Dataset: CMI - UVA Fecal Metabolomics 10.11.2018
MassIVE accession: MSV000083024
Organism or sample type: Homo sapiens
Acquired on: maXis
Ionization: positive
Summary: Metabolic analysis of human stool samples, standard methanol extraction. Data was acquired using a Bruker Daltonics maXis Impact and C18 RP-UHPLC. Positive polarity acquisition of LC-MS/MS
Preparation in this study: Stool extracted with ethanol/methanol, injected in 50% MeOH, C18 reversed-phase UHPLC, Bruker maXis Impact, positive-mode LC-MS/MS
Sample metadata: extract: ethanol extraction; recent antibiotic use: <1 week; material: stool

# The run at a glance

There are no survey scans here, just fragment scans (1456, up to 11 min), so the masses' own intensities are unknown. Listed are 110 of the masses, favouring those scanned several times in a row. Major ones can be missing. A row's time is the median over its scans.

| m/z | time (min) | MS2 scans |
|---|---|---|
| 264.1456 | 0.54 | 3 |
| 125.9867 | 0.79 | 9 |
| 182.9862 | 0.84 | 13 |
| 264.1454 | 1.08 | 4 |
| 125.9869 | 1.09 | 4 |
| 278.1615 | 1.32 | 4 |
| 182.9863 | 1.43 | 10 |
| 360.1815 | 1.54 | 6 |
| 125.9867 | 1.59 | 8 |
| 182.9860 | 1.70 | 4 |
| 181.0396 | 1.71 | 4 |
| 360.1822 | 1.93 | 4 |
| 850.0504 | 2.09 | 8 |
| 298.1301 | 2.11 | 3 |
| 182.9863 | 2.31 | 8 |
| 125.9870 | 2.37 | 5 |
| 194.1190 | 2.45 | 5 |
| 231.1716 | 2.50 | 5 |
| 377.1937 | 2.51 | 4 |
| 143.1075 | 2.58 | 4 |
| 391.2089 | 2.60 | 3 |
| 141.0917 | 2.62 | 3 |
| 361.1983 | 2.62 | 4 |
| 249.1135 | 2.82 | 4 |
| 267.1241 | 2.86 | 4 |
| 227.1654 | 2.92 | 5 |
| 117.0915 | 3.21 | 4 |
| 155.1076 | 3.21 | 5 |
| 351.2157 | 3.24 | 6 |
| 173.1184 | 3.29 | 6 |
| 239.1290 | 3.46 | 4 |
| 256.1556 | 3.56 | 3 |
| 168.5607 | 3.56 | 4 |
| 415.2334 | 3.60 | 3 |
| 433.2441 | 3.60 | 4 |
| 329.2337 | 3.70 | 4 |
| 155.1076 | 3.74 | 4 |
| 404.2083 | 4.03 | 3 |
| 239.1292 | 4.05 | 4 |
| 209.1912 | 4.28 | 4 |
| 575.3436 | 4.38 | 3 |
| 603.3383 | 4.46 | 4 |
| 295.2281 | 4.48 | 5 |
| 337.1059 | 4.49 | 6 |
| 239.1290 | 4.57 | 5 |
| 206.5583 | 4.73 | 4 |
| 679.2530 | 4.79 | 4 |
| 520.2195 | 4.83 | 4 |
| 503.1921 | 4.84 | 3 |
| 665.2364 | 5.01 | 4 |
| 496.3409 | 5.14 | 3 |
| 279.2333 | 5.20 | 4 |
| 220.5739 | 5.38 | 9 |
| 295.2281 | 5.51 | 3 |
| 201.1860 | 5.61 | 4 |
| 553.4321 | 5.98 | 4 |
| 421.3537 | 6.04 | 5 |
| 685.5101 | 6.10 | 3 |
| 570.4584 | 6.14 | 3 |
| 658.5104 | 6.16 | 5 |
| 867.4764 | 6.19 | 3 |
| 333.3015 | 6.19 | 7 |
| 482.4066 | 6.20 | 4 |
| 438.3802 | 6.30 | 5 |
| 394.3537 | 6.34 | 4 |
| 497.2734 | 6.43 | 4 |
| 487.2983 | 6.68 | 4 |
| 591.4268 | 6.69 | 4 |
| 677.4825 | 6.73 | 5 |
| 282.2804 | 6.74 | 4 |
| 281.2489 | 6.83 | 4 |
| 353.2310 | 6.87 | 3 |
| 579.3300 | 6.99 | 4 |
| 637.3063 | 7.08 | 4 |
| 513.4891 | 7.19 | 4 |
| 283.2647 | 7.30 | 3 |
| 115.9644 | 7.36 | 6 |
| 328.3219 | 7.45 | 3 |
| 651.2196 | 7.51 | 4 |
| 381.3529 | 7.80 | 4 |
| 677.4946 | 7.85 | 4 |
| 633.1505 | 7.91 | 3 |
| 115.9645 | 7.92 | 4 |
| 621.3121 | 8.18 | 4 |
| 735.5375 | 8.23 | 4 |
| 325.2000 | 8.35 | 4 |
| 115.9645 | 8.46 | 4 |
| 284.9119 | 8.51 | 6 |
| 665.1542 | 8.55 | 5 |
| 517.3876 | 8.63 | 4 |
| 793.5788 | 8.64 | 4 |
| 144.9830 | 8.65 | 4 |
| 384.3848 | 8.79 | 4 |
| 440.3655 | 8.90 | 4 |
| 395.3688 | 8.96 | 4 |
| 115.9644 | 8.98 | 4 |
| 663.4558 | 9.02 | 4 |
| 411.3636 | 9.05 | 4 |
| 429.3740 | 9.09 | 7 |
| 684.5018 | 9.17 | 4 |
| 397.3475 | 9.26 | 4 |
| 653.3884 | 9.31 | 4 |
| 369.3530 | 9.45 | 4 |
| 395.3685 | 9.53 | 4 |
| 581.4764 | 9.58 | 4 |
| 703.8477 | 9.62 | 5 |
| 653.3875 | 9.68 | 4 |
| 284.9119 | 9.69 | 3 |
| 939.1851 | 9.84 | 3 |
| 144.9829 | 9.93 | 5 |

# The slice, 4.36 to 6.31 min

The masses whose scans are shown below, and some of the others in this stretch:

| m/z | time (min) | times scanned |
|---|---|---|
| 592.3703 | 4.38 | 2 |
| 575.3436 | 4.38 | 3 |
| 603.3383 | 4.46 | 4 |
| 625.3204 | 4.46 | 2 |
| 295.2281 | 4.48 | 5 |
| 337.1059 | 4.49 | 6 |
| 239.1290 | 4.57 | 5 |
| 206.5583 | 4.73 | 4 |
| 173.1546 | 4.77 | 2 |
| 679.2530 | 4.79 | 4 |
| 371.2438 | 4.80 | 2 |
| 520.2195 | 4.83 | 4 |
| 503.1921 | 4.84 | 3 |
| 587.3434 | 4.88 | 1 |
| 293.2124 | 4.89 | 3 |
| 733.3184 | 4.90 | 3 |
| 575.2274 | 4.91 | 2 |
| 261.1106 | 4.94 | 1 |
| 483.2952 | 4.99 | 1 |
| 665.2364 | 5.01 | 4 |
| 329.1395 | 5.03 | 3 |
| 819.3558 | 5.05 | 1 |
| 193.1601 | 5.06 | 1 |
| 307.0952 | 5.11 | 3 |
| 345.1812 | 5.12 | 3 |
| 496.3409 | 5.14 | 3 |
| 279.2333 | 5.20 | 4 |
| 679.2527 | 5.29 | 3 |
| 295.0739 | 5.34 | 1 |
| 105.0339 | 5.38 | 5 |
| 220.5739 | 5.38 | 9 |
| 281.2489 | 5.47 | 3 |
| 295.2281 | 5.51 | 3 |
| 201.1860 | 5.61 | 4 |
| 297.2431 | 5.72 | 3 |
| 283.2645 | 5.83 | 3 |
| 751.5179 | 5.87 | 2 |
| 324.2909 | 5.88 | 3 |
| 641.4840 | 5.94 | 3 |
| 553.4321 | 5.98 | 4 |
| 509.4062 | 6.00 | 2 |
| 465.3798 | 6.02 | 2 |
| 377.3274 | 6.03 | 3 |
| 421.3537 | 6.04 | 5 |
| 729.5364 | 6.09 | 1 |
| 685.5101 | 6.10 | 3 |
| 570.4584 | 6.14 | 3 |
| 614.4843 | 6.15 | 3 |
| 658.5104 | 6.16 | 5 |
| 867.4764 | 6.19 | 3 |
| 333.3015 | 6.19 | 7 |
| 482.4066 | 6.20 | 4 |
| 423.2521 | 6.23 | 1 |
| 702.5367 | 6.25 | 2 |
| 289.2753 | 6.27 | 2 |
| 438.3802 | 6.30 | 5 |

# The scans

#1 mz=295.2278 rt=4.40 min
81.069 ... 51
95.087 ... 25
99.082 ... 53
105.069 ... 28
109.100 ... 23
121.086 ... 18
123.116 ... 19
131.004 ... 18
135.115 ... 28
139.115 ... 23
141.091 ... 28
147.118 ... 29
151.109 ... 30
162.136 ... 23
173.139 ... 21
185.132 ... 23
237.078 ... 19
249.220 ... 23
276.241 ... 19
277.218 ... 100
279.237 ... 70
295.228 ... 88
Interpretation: Composition C18H31O3+; not identified further.

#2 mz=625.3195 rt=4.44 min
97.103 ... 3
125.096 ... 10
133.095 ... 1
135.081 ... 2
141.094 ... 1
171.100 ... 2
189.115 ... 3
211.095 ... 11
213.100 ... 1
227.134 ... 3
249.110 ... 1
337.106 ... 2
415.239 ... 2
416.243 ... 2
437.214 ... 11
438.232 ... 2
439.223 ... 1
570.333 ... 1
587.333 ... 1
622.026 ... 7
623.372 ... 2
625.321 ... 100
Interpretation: Tentative composition C30H50NaO12+.
Assigned peaks:
- 125.096 = C8H13O+
- 135.081 = C9H11O+
- 171.100 = C7H16NaO3+
- 211.095 = C9H16NaO4+
- 249.110 = C12H18NaO4+
- 416.243 = C21H36O8+•
- 437.214 = C21H34NaO8+
- 625.321 = precursor

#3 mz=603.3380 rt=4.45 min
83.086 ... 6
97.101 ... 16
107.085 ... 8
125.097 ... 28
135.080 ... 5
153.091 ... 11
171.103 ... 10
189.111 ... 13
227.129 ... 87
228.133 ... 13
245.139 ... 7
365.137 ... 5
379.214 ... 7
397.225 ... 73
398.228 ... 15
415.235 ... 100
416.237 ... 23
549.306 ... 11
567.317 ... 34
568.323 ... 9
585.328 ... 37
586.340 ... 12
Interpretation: Tentative composition C30H51O12+.
Assigned peaks:
- 83.086 = C6H11+
- 97.101 = C7H13+
- 107.085 = C8H11+
- 125.097 = C8H13O+
- 135.080 = C9H11O+
- 153.091 = C9H13O2+
- 189.111 = C9H17O4+
- 227.129 = C12H19O4+
- 245.139 = C12H21O5+
- 379.214 = C21H31O6+
- 397.225 = C21H33O7+
- 415.235 = C21H35O8+
- 549.306 = C30H45O9+
- 567.317 = C30H47O10+
- 585.328 = C30H49O11+
- 586.340 = C30H50O11+•

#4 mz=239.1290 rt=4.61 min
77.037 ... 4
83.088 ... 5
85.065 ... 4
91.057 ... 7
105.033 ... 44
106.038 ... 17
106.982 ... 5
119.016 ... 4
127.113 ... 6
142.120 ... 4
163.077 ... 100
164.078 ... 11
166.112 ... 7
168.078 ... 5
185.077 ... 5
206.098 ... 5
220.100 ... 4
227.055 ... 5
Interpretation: C13H19O4+; most likely C13H18O4 as [M+H]+. No structure assigned.

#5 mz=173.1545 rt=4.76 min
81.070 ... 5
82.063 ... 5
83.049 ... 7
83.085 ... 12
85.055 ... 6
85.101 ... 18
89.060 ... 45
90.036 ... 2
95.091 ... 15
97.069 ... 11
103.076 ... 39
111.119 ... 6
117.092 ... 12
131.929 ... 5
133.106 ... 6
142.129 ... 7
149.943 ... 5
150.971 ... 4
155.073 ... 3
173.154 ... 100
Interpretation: C10H21O2+; most likely C10H20O2 as [M+H]+. No structure assigned. A better scan would help confirm this. Confidence 0.90.
Assigned peaks:
- 81.070 = C6H9+
- 83.049 = C5H7O+
- 83.085 = C6H11+
- 85.101 = C6H13+
- 103.076 = C5H11O2+
- 117.092 = C6H13O2+
- 173.154 = precursor
Chance of each structure for C10H20O2 [M+H]+:
- Capric acid, CCCCCCCCCC(=O)O 29%
- Methyl nonanoate, CCCCCCCCC(=O)OC 23%
- none of these 48%

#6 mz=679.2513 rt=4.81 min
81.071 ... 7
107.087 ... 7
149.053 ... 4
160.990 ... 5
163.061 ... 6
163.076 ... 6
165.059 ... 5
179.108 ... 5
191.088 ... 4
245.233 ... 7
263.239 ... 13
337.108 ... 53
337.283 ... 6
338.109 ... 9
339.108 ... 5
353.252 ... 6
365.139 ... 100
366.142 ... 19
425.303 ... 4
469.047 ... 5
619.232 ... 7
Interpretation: By mass alone: 107.087 C8H11+, 81.071 C6H9+. No formula scored well. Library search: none.

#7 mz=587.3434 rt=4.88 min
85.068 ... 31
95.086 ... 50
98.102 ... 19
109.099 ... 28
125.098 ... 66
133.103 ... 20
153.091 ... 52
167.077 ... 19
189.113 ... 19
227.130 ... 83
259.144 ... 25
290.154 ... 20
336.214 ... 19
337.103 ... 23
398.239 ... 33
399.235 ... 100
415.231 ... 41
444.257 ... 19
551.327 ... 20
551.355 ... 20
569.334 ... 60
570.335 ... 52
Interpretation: Tentative composition C30H51O11+. A better scan would help confirm this.

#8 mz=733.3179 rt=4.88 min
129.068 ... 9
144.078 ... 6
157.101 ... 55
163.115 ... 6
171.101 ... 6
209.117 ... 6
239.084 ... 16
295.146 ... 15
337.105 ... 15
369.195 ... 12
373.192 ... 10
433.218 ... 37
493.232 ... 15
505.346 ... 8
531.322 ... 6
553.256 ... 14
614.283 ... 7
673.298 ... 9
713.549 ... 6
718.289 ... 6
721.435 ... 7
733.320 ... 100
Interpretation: Precursor loses C2H4O2 to 673.298, C6H12O6 to 553.256. By mass alone: 157.101 C12H13+. No formula scored well. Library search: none.

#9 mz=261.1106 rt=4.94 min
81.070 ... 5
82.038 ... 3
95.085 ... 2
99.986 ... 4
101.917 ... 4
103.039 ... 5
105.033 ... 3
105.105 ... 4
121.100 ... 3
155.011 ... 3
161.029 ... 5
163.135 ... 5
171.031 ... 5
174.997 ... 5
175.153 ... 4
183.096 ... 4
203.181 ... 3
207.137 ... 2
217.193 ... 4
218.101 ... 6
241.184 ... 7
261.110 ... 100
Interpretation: Tentative composition C13H18NaO4+. A better scan would help confirm this.

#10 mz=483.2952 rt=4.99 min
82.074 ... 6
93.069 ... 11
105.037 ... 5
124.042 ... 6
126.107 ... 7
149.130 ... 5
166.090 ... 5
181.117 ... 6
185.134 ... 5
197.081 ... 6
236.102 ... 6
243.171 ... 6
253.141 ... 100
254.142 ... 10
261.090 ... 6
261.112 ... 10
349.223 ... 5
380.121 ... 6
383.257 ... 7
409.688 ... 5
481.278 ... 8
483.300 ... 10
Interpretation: Tentative composition C24H44NaO8+. A better scan would help confirm this. Confidence 0.77.
Assigned peaks:
- 93.069 = C7H9+
- 185.134 = C14H17+
- 197.081 = C10H13O4+
- 243.171 = C15H24NaO+
- 253.141 = C12H22NaO4+
- 349.223 = C17H33O7+

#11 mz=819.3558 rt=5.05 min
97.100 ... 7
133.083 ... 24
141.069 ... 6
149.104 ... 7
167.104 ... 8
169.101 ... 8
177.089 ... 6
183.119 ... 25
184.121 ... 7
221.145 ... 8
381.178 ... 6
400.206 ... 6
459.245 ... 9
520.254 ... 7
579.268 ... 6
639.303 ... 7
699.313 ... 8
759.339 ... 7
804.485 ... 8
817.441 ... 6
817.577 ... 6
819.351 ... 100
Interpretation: By mass alone: 169.101 C13H13+, 97.100 C7H13+. No formula scored well. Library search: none.

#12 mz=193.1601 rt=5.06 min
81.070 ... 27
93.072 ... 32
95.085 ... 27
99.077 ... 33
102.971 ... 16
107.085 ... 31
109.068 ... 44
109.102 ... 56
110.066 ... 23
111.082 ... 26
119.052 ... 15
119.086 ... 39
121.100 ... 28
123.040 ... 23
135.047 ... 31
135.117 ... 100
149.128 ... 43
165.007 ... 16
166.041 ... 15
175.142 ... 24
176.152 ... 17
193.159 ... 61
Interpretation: Tentative composition C13H21O+.

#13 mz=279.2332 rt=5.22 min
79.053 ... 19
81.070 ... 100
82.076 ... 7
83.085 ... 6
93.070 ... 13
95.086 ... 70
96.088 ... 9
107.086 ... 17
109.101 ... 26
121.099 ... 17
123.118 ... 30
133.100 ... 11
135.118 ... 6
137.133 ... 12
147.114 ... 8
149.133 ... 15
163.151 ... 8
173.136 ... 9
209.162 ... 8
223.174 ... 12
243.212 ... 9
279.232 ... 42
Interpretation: Likely the lipid FA 18:3 (C18H30O2, [M+H]+). Confidence 0.80.
Assigned peaks:
- 79.053 = C6H7+
- 81.070 = C6H9+
- 83.085 = C6H11+
- 93.070 = C7H9+
- 95.086 = C7H11+
- 107.086 = C8H11+
- 109.101 = C8H13+
- 123.118 = C9H15+
- 133.100 = C10H13+
- 135.118 = C10H15+
- 137.133 = C10H17+
- 149.133 = C11H17+
- 243.212 = C18H27+
- 279.232 = precursor

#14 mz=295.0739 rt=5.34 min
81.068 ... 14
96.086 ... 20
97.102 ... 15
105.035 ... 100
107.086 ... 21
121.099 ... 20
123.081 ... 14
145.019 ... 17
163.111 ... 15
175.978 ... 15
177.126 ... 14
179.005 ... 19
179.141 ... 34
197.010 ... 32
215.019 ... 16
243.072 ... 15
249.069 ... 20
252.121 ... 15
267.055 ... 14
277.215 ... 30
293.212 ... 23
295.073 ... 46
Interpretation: Precursor loses CH2O2 to 249.069. By mass alone: 123.081 C8H11O+, 107.086 C8H11+, 97.102 C7H13+. No formula scored well. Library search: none.

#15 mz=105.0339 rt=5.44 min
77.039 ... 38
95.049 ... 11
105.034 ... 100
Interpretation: C7H5O+; most likely C7H4O as [M+H]+. No structure assigned. A better scan would help confirm this. Confidence 0.74.
Assigned peaks:
- 77.039 = C6H5+
- 105.034 = precursor
Chance of each structure for C7H4O [M+H]+:
- bicyclo[3.1.0]hexa-1,3,5-triene-2-carbaldehyde, O=Cc1ccc2cc1-2 12%
- bicyclo[2.2.1]hepta-1(6),3,5-trien-2-one, O=C1C=C2C=C=C1C2 6%
- hept-1-en-3,5-diyn-1-one, CC#CC#CC=C=O 4%
- none of these 78%

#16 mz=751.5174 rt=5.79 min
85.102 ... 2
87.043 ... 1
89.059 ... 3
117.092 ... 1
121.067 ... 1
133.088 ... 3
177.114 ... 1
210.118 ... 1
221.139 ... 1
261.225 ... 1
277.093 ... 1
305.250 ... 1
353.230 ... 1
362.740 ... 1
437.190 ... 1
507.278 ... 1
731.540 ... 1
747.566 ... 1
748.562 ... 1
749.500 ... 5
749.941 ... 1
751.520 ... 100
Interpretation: Tentative composition C37H76NaO13+. Another ion of the same compound would help confirm this.

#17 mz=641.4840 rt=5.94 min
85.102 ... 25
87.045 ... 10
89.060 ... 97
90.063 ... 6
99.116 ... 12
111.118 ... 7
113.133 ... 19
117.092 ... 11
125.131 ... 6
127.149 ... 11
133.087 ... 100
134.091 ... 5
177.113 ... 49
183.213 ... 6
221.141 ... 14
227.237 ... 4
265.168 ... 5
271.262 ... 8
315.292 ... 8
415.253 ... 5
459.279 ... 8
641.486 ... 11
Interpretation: [M+H]+ of C33H68O11; a weak lead is C13-Alcohol-10-ethoxylate, CCCCCCCCCCCCCOCCOCCOCCOCCOCCOCCOCCOCCOCCOCCO or something close to it. Confidence 0.51. Class: Organooxygen compounds.
Assigned peaks:
- 85.102 = C6H13+
- 87.045 = C4H7O2+
- 89.060 = C4H9O2+
- 99.116 = C7H15+
- 111.118 = C8H15+
- 113.133 = C8H17+
- 117.092 = C6H13O2+
- 127.149 = C9H19+
- 133.087 = C6H13O3+
- 177.113 = C8H17O4+
- 227.237 = C15H31O+
- 271.262 = C17H35O2+
- 315.292 = C19H39O3+
- 415.253 = C18H39O10+
- 459.279 = C20H43O11+
- 641.486 = precursor
Chance of each structure for C33H68O11 [M+H]+:
- C13-Alcohol-10-ethoxylate, CCCCCCCCCCCCCOCCOCCOCCOCCOCCOCCOCCOCCOCCOCCO 34%
- CC(C)CCCCCCCCCCOCCOCCOCCOCCOCCOCCOCCOCCOCCOCCO 3%
- none of these 63%

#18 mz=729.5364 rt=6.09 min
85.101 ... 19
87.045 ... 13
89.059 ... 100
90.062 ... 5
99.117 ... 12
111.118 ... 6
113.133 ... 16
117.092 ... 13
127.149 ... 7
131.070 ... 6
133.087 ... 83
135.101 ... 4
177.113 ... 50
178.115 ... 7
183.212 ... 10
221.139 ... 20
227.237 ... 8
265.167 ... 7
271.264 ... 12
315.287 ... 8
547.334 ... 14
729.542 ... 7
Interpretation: [M+H]+ of C37H76O13; a weak lead is CCCCCCCCCCCCCOCCOCCOCCOCCOCCOCCOCCOCCOCCOCCOCCOCCO or something close to it. Confidence 0.51. Class: Organooxygen compounds.
Assigned peaks:
- 85.101 = C6H13+
- 87.045 = C4H7O2+
- 89.059 = C4H9O2+
- 99.117 = C7H15+
- 111.118 = C8H15+
- 113.133 = C8H17+
- 117.092 = C6H13O2+
- 127.149 = C9H19+
- 131.070 = C6H11O3+
- 133.087 = C6H13O3+
- 135.101 = C6H15O3+
- 177.113 = C8H17O4+
- 183.212 = C13H27+
- 221.139 = C10H21O5+
- 227.237 = C15H31O+
- 265.167 = C12H25O6+
- 271.264 = C17H35O2+
- 547.334 = C24H51O13+
- 729.542 = precursor
Chance of each structure for C37H76O13 [M+H]+:
- CCCCCCCCCCCCCOCCOCCOCCOCCOCCOCCOCCOCCOCCOCCOCCOCCO 36%
- CC(C)CCCCCCCCCCOCCOCCOCCOCCOCCOCCOCCOCCOCCOCCOCCOCCO 6%
- CCCCCCC(CCCCC)COCCOCCOCCOCCOCCOCCOCCOCCOCCOCCOCCOCCO 5%
- CCCCCCCC(CCCCC)OCCOCCOCCOCCOCCOCCOCCOCCOCCOCCOCCOCCO 4%
- none of these 49%

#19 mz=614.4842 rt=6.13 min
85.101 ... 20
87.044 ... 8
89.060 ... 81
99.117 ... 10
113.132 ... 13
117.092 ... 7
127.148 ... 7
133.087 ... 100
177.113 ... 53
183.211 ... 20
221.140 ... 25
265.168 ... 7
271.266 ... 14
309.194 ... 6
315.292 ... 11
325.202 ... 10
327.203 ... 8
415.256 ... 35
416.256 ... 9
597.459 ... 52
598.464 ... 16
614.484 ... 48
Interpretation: [M+NH4]+ of C31H64O10; a weak lead is CCCCCCCCCCCCCOCCOCCOCCOCCOCCOCCOCCOCCOCCO or something close to it. Confidence 0.51. Class: Organooxygen compounds.
Assigned peaks:
- 85.101 = C6H13+
- 87.044 = C4H7O2+
- 89.060 = C4H9O2+
- 99.117 = C7H15+
- 113.132 = C8H17+
- 117.092 = C6H13O2+
- 127.148 = C9H19+
- 133.087 = C6H13O3+
- 177.113 = C8H17O4+
- 183.211 = C13H27+
- 221.140 = C10H21O5+
- 325.202 = C18H29O5+
- 327.203 = C14H31O8+
- 415.256 = C18H39O10+
- 597.459 = C31H65O10+
- 614.484 = precursor
Chance of each structure for C31H64O10 [M+NH4]+:
- CCCCCCCCCCCCCOCCOCCOCCOCCOCCOCCOCCOCCOCCO 37%
- CC(C)CCCCCCCCCCOCCOCCOCCOCCOCCOCCOCCOCCOCCO 6%
- CCCCCCCCCCC(C)COCCOCCOCCOCCOCCOCCOCCOCCOCCO 4%
- none of these 53%

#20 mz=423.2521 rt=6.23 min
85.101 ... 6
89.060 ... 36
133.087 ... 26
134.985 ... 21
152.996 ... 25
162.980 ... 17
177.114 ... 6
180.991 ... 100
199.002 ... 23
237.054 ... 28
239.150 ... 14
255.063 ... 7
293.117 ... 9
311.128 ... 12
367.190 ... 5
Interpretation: [M+H]+ of C20H39O7P; best candidate, uncertain: dibutyl 2-dibutoxyphosphorylbutanedioate, CCCCOC(=O)CC(C(=O)OCCCC)P(=O)(OCCCC)OCCCC. Confidence 0.53.
Assigned peaks:
- 85.101 = C6H13+
- 89.060 = C4H9O2+
- 133.087 = C6H13O3+
- 134.985 = C3H4O4P+
- 152.996 = C3H6O5P+
- 162.980 = C4H4O5P+
- 180.991 = C4H6O6P+
- 237.054 = C8H14O6P+
- 255.063 = C8H16O7P+
- 293.117 = C12H22O6P+
- 311.128 = C12H24O7P+
- 367.190 = C16H32O7P+
Chance of each structure for C20H39O7P [M+H]+:
- dibutyl 2-dibutoxyphosphorylbutanedioate, CCCCOC(=O)CC(C(=O)OCCCC)P(=O)(OCCCC)OCCCC 53%
- none of these 47%

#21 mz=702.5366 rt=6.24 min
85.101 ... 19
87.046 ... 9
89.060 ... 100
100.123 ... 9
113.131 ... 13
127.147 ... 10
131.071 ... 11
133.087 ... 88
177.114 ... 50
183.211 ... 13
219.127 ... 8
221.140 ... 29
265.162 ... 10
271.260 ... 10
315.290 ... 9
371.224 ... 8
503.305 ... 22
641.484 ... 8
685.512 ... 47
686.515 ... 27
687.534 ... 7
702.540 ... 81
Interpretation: [M+NH4]+ of C35H72O12; a weak lead is CCCCCCCCCCCCCOCCOCCOCCOCCOCCOCCOCCOCCOCCOCCOCCO or something close to it. Confidence 0.51. Class: Organooxygen compounds.
Assigned peaks:
- 85.101 = C6H13+
- 89.060 = C4H9O2+
- 131.071 = C6H11O3+
- 133.087 = C6H13O3+
- 177.114 = C8H17O4+
- 183.211 = C13H27+
- 221.140 = C10H21O5+
- 315.290 = C19H39O3+
- 371.224 = C23H31O4+
- 503.305 = C22H47O12+
- 641.484 = C33H69O11+
- 685.512 = C35H73O12+
- 702.540 = precursor
Chance of each structure for C35H72O12 [M+NH4]+:
- CCCCCCCCCCCCCOCCOCCOCCOCCOCCOCCOCCOCCOCCOCCOCCO 41%
- CC(C)CCCCCCCCCCOCCOCCOCCOCCOCCOCCOCCOCCOCCOCCOCCO 7%
- none of these 52%

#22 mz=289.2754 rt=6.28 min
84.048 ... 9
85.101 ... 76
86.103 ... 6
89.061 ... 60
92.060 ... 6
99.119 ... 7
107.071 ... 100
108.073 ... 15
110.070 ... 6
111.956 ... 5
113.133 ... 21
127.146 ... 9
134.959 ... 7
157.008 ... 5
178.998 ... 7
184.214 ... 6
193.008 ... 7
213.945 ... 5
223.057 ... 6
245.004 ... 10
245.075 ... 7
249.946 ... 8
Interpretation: C17H37O3+; most likely C17H36O3 as [M+H]+. No structure assigned. A better scan would help confirm this. Confidence 0.86.
Assigned peaks:
- 85.101 = C6H13+
- 107.071 = C4H11O3+
- 113.133 = C8H17+
Chance of each structure for C17H36O3 [M+H]+:
- 2-(2-tridecoxyethoxy)ethanol, CCCCCCCCCCCCCOCCOCCO 35%
- none of these 65%

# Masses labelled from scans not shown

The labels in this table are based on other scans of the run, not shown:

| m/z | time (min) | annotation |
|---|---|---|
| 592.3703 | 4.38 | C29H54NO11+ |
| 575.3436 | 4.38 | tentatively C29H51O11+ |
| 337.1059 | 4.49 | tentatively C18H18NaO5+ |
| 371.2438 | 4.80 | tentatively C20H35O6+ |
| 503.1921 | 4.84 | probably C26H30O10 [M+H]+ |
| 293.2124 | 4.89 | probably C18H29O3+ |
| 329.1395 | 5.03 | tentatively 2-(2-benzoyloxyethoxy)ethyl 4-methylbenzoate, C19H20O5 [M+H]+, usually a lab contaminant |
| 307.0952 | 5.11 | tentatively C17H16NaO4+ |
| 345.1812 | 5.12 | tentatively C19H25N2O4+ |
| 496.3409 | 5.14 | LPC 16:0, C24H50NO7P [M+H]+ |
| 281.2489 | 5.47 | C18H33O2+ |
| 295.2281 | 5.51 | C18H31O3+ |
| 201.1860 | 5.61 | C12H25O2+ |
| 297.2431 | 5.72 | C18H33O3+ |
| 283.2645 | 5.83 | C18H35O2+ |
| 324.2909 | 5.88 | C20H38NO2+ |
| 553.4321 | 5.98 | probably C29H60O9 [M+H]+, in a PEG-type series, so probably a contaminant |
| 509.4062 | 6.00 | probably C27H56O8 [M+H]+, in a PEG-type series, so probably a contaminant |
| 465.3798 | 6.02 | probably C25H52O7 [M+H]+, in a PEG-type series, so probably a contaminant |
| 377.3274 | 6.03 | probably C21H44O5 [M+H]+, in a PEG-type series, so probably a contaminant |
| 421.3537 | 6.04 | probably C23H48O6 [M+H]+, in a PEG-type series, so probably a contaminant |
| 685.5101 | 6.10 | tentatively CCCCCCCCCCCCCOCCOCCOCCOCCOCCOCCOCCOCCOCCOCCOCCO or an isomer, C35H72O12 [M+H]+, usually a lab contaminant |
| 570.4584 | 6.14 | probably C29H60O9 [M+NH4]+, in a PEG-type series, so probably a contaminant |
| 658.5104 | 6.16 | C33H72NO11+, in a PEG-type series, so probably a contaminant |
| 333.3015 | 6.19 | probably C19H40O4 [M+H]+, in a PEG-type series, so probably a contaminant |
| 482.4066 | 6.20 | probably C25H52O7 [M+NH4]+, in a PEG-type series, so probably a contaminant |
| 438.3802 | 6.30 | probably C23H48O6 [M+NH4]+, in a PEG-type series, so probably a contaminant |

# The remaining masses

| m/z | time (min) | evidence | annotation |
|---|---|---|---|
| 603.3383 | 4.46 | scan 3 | tentatively C30H51O12+ |
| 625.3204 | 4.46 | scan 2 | tentatively C30H50NaO12+ |
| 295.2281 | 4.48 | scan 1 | probably C18H31O3+ |
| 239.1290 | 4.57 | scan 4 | probably C13H18O4 [M+H]+ |
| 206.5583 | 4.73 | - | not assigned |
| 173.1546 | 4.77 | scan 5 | probably C10H20O2 [M+H]+ |
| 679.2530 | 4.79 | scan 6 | not assigned |
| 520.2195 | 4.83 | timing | probably [M+NH4]+ of the molecule that gives 503.1921 (C26H30O10) |
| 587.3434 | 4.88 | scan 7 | tentatively C30H51O11+ |
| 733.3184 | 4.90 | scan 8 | not assigned |
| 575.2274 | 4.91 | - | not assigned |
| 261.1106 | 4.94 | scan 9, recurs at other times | tentatively C13H18NaO4+ (perhaps background, or a peak's tail) |
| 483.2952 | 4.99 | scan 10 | tentatively C24H44NaO8+ |
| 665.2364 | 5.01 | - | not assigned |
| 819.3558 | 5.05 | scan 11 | not assigned |
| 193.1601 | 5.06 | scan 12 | tentatively C13H21O+ |
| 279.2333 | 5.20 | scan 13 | likely FA 18:3, C18H30O2 [M+H]+ |
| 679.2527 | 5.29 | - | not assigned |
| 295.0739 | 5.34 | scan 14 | not assigned |
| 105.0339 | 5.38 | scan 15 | probably C7H4O [M+H]+ |
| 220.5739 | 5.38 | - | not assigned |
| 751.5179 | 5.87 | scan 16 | tentatively C37H76NaO13+ |
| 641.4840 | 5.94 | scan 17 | tentatively C13-Alcohol-10-ethoxylate or an isomer, C33H68O11 [M+H]+, usually a lab contaminant |
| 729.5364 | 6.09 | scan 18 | tentatively CCCCCCCCCCCCCOCCOCCOCCOCCOCCOCCOCCOCCOCCOCCOCCOCCO or an isomer, C37H76O13 [M+H]+, usually a lab contaminant |
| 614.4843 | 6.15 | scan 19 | tentatively CCCCCCCCCCCCCOCCOCCOCCOCCOCCOCCOCCOCCOCCO or an isomer, C31H64O10 [M+NH4]+, usually a lab contaminant |
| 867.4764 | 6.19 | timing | probably [2M+Na]+ of the molecule that gives 423.2521 (tentatively dibutyl 2-dibutoxyphosphorylbutanedioate), usually a lab contaminant |
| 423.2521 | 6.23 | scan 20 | tentatively dibutyl 2-dibutoxyphosphorylbutanedioate, C20H39O7P [M+H]+, usually a lab contaminant |
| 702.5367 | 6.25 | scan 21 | tentatively CCCCCCCCCCCCCOCCOCCOCCOCCOCCOCCOCCOCCOCCOCCOCCO or an isomer, C35H72O12 [M+NH4]+, usually a lab contaminant |
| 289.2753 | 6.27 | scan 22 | probably C17H36O3 [M+H]+, in a PEG-type series, so probably a contaminant |

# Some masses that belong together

- At 4.84 min, 2 masses probably come from one molecule, C26H30O10: 503.1921 [M+H]+ and 520.2195 [M+NH4]+.
- At 6.23 min, 2 masses probably come from one molecule, tentatively dibutyl 2-dibutoxyphosphorylbutanedioate (C20H39O7P), usually a lab contaminant: 423.2521 [M+H]+ and 867.4764 [2M+Na]+.